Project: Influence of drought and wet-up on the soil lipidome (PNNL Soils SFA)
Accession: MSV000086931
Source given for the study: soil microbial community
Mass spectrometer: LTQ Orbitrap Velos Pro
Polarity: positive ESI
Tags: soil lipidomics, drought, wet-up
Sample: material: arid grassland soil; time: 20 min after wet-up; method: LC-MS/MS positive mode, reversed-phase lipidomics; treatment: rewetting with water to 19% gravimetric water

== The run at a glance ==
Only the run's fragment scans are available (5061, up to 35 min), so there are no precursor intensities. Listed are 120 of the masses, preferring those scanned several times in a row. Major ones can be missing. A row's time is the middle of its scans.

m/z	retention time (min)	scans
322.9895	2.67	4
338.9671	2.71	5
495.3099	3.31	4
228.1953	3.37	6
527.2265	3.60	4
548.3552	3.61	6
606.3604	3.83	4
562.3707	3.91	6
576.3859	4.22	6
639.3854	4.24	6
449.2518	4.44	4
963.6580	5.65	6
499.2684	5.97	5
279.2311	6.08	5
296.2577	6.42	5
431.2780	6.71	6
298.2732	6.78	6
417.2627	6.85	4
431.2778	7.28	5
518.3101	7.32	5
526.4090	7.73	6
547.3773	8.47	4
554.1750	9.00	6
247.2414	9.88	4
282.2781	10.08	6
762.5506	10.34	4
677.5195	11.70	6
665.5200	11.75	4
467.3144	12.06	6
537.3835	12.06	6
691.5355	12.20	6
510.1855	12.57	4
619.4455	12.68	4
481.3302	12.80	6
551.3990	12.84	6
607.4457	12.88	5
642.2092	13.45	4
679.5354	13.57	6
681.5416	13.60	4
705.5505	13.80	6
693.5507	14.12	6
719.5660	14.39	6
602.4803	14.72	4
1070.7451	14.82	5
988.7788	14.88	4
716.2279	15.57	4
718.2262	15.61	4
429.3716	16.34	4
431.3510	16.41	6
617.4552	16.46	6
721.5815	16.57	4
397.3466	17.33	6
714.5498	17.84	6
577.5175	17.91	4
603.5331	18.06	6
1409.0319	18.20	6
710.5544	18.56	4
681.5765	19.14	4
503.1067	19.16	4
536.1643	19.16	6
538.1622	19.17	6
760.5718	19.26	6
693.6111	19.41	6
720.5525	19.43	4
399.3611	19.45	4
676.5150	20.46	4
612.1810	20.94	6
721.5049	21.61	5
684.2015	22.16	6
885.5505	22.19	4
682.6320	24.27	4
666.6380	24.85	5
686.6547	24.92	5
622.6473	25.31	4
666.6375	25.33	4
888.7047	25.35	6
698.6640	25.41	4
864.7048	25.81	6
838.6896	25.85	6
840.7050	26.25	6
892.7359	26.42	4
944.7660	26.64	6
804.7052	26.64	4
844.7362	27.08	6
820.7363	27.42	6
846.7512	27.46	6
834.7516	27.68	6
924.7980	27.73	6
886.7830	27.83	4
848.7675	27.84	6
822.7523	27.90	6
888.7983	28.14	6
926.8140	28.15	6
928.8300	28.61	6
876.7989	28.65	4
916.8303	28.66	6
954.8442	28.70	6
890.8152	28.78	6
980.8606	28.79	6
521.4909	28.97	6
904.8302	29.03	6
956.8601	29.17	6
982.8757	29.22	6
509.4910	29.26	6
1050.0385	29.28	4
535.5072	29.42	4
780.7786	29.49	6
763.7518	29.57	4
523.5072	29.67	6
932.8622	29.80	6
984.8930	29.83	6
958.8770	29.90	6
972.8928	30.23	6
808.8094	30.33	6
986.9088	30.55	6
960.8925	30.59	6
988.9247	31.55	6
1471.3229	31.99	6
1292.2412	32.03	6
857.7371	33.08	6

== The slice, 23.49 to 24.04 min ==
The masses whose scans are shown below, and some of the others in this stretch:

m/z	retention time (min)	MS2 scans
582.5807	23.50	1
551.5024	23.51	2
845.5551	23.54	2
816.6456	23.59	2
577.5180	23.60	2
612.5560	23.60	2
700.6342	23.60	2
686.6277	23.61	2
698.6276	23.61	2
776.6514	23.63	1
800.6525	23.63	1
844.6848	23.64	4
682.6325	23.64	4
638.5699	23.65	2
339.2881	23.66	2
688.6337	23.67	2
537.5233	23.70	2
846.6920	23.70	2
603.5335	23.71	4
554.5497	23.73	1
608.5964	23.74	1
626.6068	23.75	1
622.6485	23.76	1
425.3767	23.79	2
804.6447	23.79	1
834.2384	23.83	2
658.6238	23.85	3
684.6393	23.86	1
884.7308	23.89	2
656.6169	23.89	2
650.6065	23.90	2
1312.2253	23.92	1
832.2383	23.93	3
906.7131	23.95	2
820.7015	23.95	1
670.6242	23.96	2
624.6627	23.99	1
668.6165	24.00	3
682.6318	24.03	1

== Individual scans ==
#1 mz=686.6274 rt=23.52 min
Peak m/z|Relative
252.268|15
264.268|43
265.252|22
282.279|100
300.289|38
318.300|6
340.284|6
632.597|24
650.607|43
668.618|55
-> A weak lead: Cer 41:0;O5, C41H83NO6, [M+H]+. (p = 0.78).
Fragment ions:
m/z 252.268 C17H34N+
m/z 264.268 C18H34N+
m/z 265.252 C18H33O+
m/z 282.279 C18H36NO+
m/z 300.289 C18H38NO2+
m/z 318.300 C18H40NO3+
m/z 340.284 C20H38NO3+
m/z 632.597 C41H78NO3+
m/z 650.607 C41H80NO4+
m/z 668.618 C41H82NO5+

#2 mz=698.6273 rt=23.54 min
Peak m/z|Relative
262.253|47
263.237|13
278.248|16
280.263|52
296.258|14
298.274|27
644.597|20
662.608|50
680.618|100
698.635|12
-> Ion C42H84NO6+, likely [M+H]+ of C42H83NO6; structure open. (p = 0.99).
Fragment ions:
m/z 262.253 C18H32N+
m/z 263.237 C18H31O+
m/z 278.248 C18H32NO+
m/z 280.263 C18H34NO+
m/z 296.258 C18H34NO2+
m/z 298.274 C18H36NO2+
m/z 644.597 C42H78NO3+
m/z 662.608 C42H80NO4+
m/z 680.618 C42H82NO5+
m/z 698.635 C42H84NO6+ precursor

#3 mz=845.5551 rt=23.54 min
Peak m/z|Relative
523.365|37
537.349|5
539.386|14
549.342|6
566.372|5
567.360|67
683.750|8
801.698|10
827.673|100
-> Tentative composition C53H73N4O5+. (p = 0.72). Likely class: Tetrapyrroles and derivatives. A better scan would help confirm this.
Fragment ions:
m/z 537.349 C41H45+
m/z 539.386 C38H51O2+
m/z 549.342 C32H45N4O4+
m/z 566.372 C37H48N3O2+
m/z 567.360 C42H47O+

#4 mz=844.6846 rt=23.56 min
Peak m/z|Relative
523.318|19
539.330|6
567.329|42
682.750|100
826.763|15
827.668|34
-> Composition C48H94NO10+; not identified further. A better scan would help confirm this. Much of the strong signal is not assigned to this ion.

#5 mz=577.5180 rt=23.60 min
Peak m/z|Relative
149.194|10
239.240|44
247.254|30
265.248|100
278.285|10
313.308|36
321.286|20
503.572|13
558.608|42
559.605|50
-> Tentative composition C37H69O4+. Much of the strong signal is not assigned to this ion.

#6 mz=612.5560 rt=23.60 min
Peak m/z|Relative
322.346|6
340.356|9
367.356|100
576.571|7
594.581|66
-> Reads as inorganic or metal-containing ion. A better scan would help confirm this. (p = 0.78)

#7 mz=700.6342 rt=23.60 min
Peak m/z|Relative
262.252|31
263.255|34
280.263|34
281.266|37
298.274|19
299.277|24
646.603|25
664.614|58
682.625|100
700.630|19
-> Tentative composition C42H84NO6+. The selected precursor is its M+2 isotope peak.

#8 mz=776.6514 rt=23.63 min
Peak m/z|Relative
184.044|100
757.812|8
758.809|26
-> Tentative composition C44H91NO7P+.

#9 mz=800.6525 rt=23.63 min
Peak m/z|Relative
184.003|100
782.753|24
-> Tentative composition C46H91NO7P+. A better scan would help confirm this.

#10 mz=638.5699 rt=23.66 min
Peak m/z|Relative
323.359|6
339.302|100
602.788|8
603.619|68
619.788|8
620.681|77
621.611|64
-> Composition C39H76NO5+; not identified further. A better scan would help confirm this. Much of the strong signal is not assigned to this ion.

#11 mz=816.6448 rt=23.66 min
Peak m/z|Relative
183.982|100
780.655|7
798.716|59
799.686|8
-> Tentative composition C46H91NO8P+. Much of the strong signal is not assigned to this ion.

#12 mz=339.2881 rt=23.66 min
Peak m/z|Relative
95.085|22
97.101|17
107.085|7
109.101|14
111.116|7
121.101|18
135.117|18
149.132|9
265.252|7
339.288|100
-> Composition C21H39O3+; not identified further. May be an in-source fragment. (p = 1.00).
Fragment ions:
m/z 95.085 C7H11+
m/z 97.101 C7H13+
m/z 107.085 C8H11+
m/z 109.101 C8H13+
m/z 111.116 C8H15+
m/z 121.101 C9H13+
m/z 135.117 C10H15+
m/z 149.132 C11H17+
m/z 265.252 C18H33O+
m/z 339.288 C21H39O3+ precursor

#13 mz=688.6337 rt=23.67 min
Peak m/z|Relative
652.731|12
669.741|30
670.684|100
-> Composition C41H84NO6+; not identified further. The selected precursor is its M+2 isotope peak.

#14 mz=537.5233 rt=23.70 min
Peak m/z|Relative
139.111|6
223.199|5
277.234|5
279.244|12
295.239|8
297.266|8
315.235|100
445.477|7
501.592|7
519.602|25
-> Tentative composition C35H69O3+. A better scan would help confirm this. Much of the strong signal is not assigned to this ion.

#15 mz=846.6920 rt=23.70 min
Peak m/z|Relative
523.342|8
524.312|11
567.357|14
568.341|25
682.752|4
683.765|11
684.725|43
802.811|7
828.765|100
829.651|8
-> Tentative composition C48H97NO8P+. Much of the strong signal is not assigned to this ion.

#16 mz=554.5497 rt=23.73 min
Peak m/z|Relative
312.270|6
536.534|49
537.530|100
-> Tentative composition C35H72NO3+.

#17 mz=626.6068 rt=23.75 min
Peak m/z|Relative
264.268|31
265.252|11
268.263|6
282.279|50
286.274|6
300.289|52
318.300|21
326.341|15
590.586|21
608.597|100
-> A weak lead: Cer 39:0;O3, C39H79NO4, [M+H]+. (p = 0.61).
Fragment ions:
m/z 264.268 C18H34N+
m/z 265.252 C18H33O+
m/z 268.263 C17H34NO+
m/z 282.279 C18H36NO+
m/z 286.274 C17H36NO2+
m/z 300.289 C18H38NO2+
m/z 318.300 C18H40NO3+
m/z 326.341 C21H44NO+
m/z 590.586 C39H76NO2+
m/z 608.597 C39H78NO3+

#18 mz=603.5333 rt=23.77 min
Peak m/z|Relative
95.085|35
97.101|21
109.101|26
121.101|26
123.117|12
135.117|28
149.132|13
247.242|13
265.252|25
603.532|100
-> Ion C39H71O4+, likely [M+H-H2O]+ of C39H72O5; structure open. (p = 0.86).
Fragment ions:
m/z 95.085 C7H11+
m/z 97.101 C7H13+
m/z 109.101 C8H13+
m/z 121.101 C9H13+
m/z 123.117 C9H15+
m/z 135.117 C10H15+
m/z 149.132 C11H17+
m/z 247.242 C18H31+
m/z 265.252 C18H33O+
m/z 603.532 C39H71O4+ precursor

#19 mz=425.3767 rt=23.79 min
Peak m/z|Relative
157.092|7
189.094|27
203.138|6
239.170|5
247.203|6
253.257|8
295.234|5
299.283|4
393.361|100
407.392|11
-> Composition C30H49O+; not identified further. A better scan would help confirm this. Much of the strong signal is not assigned to this ion.

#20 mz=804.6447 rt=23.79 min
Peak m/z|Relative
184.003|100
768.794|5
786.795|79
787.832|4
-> Tentative composition C45H91NO8P+.

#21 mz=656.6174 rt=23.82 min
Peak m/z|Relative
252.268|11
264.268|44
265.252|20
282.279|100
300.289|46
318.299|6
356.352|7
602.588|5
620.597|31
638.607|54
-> A weak lead: Cer 40:0;O4, C40H81NO5, [M+H]+. (p = 0.55).
Fragment ions:
m/z 252.268 C17H34N+
m/z 264.268 C18H34N+
m/z 265.252 C18H33O+
m/z 282.279 C18H36NO+
m/z 300.289 C18H38NO2+
m/z 318.299 C18H40NO3+
m/z 356.352 C22H46NO2+
m/z 602.588 C40H76NO2+
m/z 620.597 C40H78NO3+
m/z 638.607 C40H80NO4+

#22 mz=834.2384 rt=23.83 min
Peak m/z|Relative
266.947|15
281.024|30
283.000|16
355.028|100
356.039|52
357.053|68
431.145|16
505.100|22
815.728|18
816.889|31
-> Reads as siloxane background ion. A better scan would help confirm this. (p = 0.93)

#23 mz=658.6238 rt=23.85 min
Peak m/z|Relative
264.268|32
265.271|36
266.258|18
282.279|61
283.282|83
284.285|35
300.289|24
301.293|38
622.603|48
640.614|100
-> Tentative composition C40H82NO5+. The selected precursor is its M+2 isotope peak.

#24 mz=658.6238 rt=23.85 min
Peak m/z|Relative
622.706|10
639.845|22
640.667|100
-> Composition C40H82NO5+; not identified further. The selected precursor is its M+2 isotope peak.

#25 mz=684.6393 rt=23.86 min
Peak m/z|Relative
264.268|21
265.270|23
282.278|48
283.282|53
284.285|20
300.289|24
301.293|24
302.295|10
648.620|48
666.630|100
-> Tentative composition C42H84NO5+. The selected precursor is its M+2 isotope peak.

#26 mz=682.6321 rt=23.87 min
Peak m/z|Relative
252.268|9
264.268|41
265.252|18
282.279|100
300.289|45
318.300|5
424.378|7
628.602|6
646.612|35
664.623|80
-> A weak lead: Cer 42:1;O4, C42H83NO5, [M+H]+. (p = 0.55).
Fragment ions:
m/z 252.268 C17H34N+
m/z 264.268 C18H34N+
m/z 265.252 C18H33O+
m/z 282.279 C18H36NO+
m/z 300.289 C18H38NO2+
m/z 318.300 C18H40NO3+
m/z 424.378 C26H50NO3+
m/z 628.602 C42H78NO2+
m/z 646.612 C42H80NO3+
m/z 664.623 C42H82NO4+

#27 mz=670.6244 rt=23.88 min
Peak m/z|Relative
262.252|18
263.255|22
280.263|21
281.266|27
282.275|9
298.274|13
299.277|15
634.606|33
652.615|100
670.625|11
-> Tentative composition C41H82NO5+. The selected precursor is its M+2 isotope peak.

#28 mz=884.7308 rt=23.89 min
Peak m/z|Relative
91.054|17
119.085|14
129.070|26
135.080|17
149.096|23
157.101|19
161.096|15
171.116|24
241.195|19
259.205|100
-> Tentative composition C55H98NO7+. (p = 0.52).
Fragment ions:
m/z 91.054 C7H7+
m/z 119.085 C9H11+
m/z 129.070 C10H9+
m/z 135.080 C9H11O+
m/z 149.096 C10H13O+
m/z 157.101 C12H13+
m/z 161.096 C11H13O+
m/z 171.116 C13H15+
m/z 241.195 C18H25+
m/z 259.205 C18H27O+

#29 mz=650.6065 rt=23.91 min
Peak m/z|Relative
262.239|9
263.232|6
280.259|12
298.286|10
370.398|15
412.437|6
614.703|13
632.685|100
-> Composition C41H80NO4+; not identified further. A better scan would help confirm this. Much of the strong signal is not assigned to this ion.

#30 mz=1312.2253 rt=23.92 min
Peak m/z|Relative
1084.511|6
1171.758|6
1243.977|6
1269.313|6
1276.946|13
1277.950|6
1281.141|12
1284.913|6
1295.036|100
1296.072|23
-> Composition C80H163N2O10+; not identified further. This ion alone may not settle the call. Much of the strong signal is not assigned to this ion.

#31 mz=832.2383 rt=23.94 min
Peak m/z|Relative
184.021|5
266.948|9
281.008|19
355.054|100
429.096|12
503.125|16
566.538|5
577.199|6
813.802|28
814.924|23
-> Reads as siloxane background ion. A better scan would help confirm this. (p = 0.93)

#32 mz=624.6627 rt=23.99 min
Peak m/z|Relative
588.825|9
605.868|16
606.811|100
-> Reads as inorganic or metal-containing ion. A better scan would help confirm this. (p = 0.78)

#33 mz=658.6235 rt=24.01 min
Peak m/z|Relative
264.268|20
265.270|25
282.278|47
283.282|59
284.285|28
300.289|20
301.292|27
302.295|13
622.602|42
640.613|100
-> Composition C40H82NO5+; not identified further. The selected precursor is its M+2 isotope peak.

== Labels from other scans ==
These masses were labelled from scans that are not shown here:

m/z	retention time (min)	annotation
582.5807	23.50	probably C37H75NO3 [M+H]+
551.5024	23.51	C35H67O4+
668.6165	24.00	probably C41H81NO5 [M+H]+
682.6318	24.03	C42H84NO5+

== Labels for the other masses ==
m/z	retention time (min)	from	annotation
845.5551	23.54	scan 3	tentatively C53H73N4O5+
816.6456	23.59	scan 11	tentatively C46H91NO8P+ (the spectrum may be mixed)
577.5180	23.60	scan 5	tentatively C37H69O4+ (the spectrum may be mixed)
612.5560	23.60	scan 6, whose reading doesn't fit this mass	unknown
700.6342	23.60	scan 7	perhaps an isotope peak of C42H84NO6+
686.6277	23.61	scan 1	tentatively Cer 41:0;O5, C41H83NO6 [M+H]+
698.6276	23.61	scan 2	probably C42H83NO6 [M+H]+
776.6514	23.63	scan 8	tentatively C44H91NO7P+
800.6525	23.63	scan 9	tentatively C46H91NO7P+
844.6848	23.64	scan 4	probably C48H94NO10+ (the spectrum may be mixed)
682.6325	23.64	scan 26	tentatively Cer 42:1;O4, C42H83NO5 [M+H]+
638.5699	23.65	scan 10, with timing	probably [M+NH4]+ of the molecule that gives 603.5335 (C39H72O5)
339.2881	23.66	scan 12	C21H39O3+
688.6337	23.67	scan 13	perhaps an isotope peak of C41H84NO6+
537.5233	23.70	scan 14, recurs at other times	tentatively C35H69O3+ (the spectrum may be mixed) (perhaps background, or a peak's tail)
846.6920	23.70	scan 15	tentatively C48H97NO8P+ (the spectrum may be mixed)
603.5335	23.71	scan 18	probably C39H72O5 [M+H-H2O]+
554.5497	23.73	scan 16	tentatively C35H72NO3+
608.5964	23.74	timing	probably [M+H-H2O]+ of the molecule that gives 626.6068 (tentatively Cer 39:0;O3)
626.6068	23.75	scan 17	tentatively Cer 39:0;O3, C39H79NO4 [M+H]+
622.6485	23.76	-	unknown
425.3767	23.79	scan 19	probably C30H49O+ (the spectrum may be mixed)
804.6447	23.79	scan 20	tentatively C45H91NO8P+
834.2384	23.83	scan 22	probably a siloxane background ion
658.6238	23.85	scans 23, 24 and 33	perhaps an isotope peak of C40H82NO5+
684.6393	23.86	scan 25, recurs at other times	perhaps an isotope peak of C42H84NO5+ (perhaps background, or a peak's tail)
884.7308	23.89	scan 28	tentatively C55H98NO7+
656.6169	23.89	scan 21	tentatively Cer 40:0;O4, C40H81NO5 [M+H]+
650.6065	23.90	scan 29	probably C41H80NO4+ (the spectrum may be mixed)
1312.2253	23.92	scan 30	probably C80H163N2O10+ (the spectrum may be mixed)
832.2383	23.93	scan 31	probably a siloxane background ion
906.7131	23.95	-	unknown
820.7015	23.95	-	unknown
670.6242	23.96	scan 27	perhaps an isotope peak of C41H82NO5+
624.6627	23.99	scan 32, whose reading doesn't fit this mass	unknown

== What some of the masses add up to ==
- At 23.71 min, 2 masses probably come from one molecule, C39H72O5: 603.5335 [M+H-H2O]+ and 638.5699 [M+NH4]+.
- At 23.75 min, 2 masses probably come from one molecule, tentatively Cer 39:0;O3 (C39H79NO4): 626.6068 [M+H]+ and 608.5964 [M+H-H2O]+.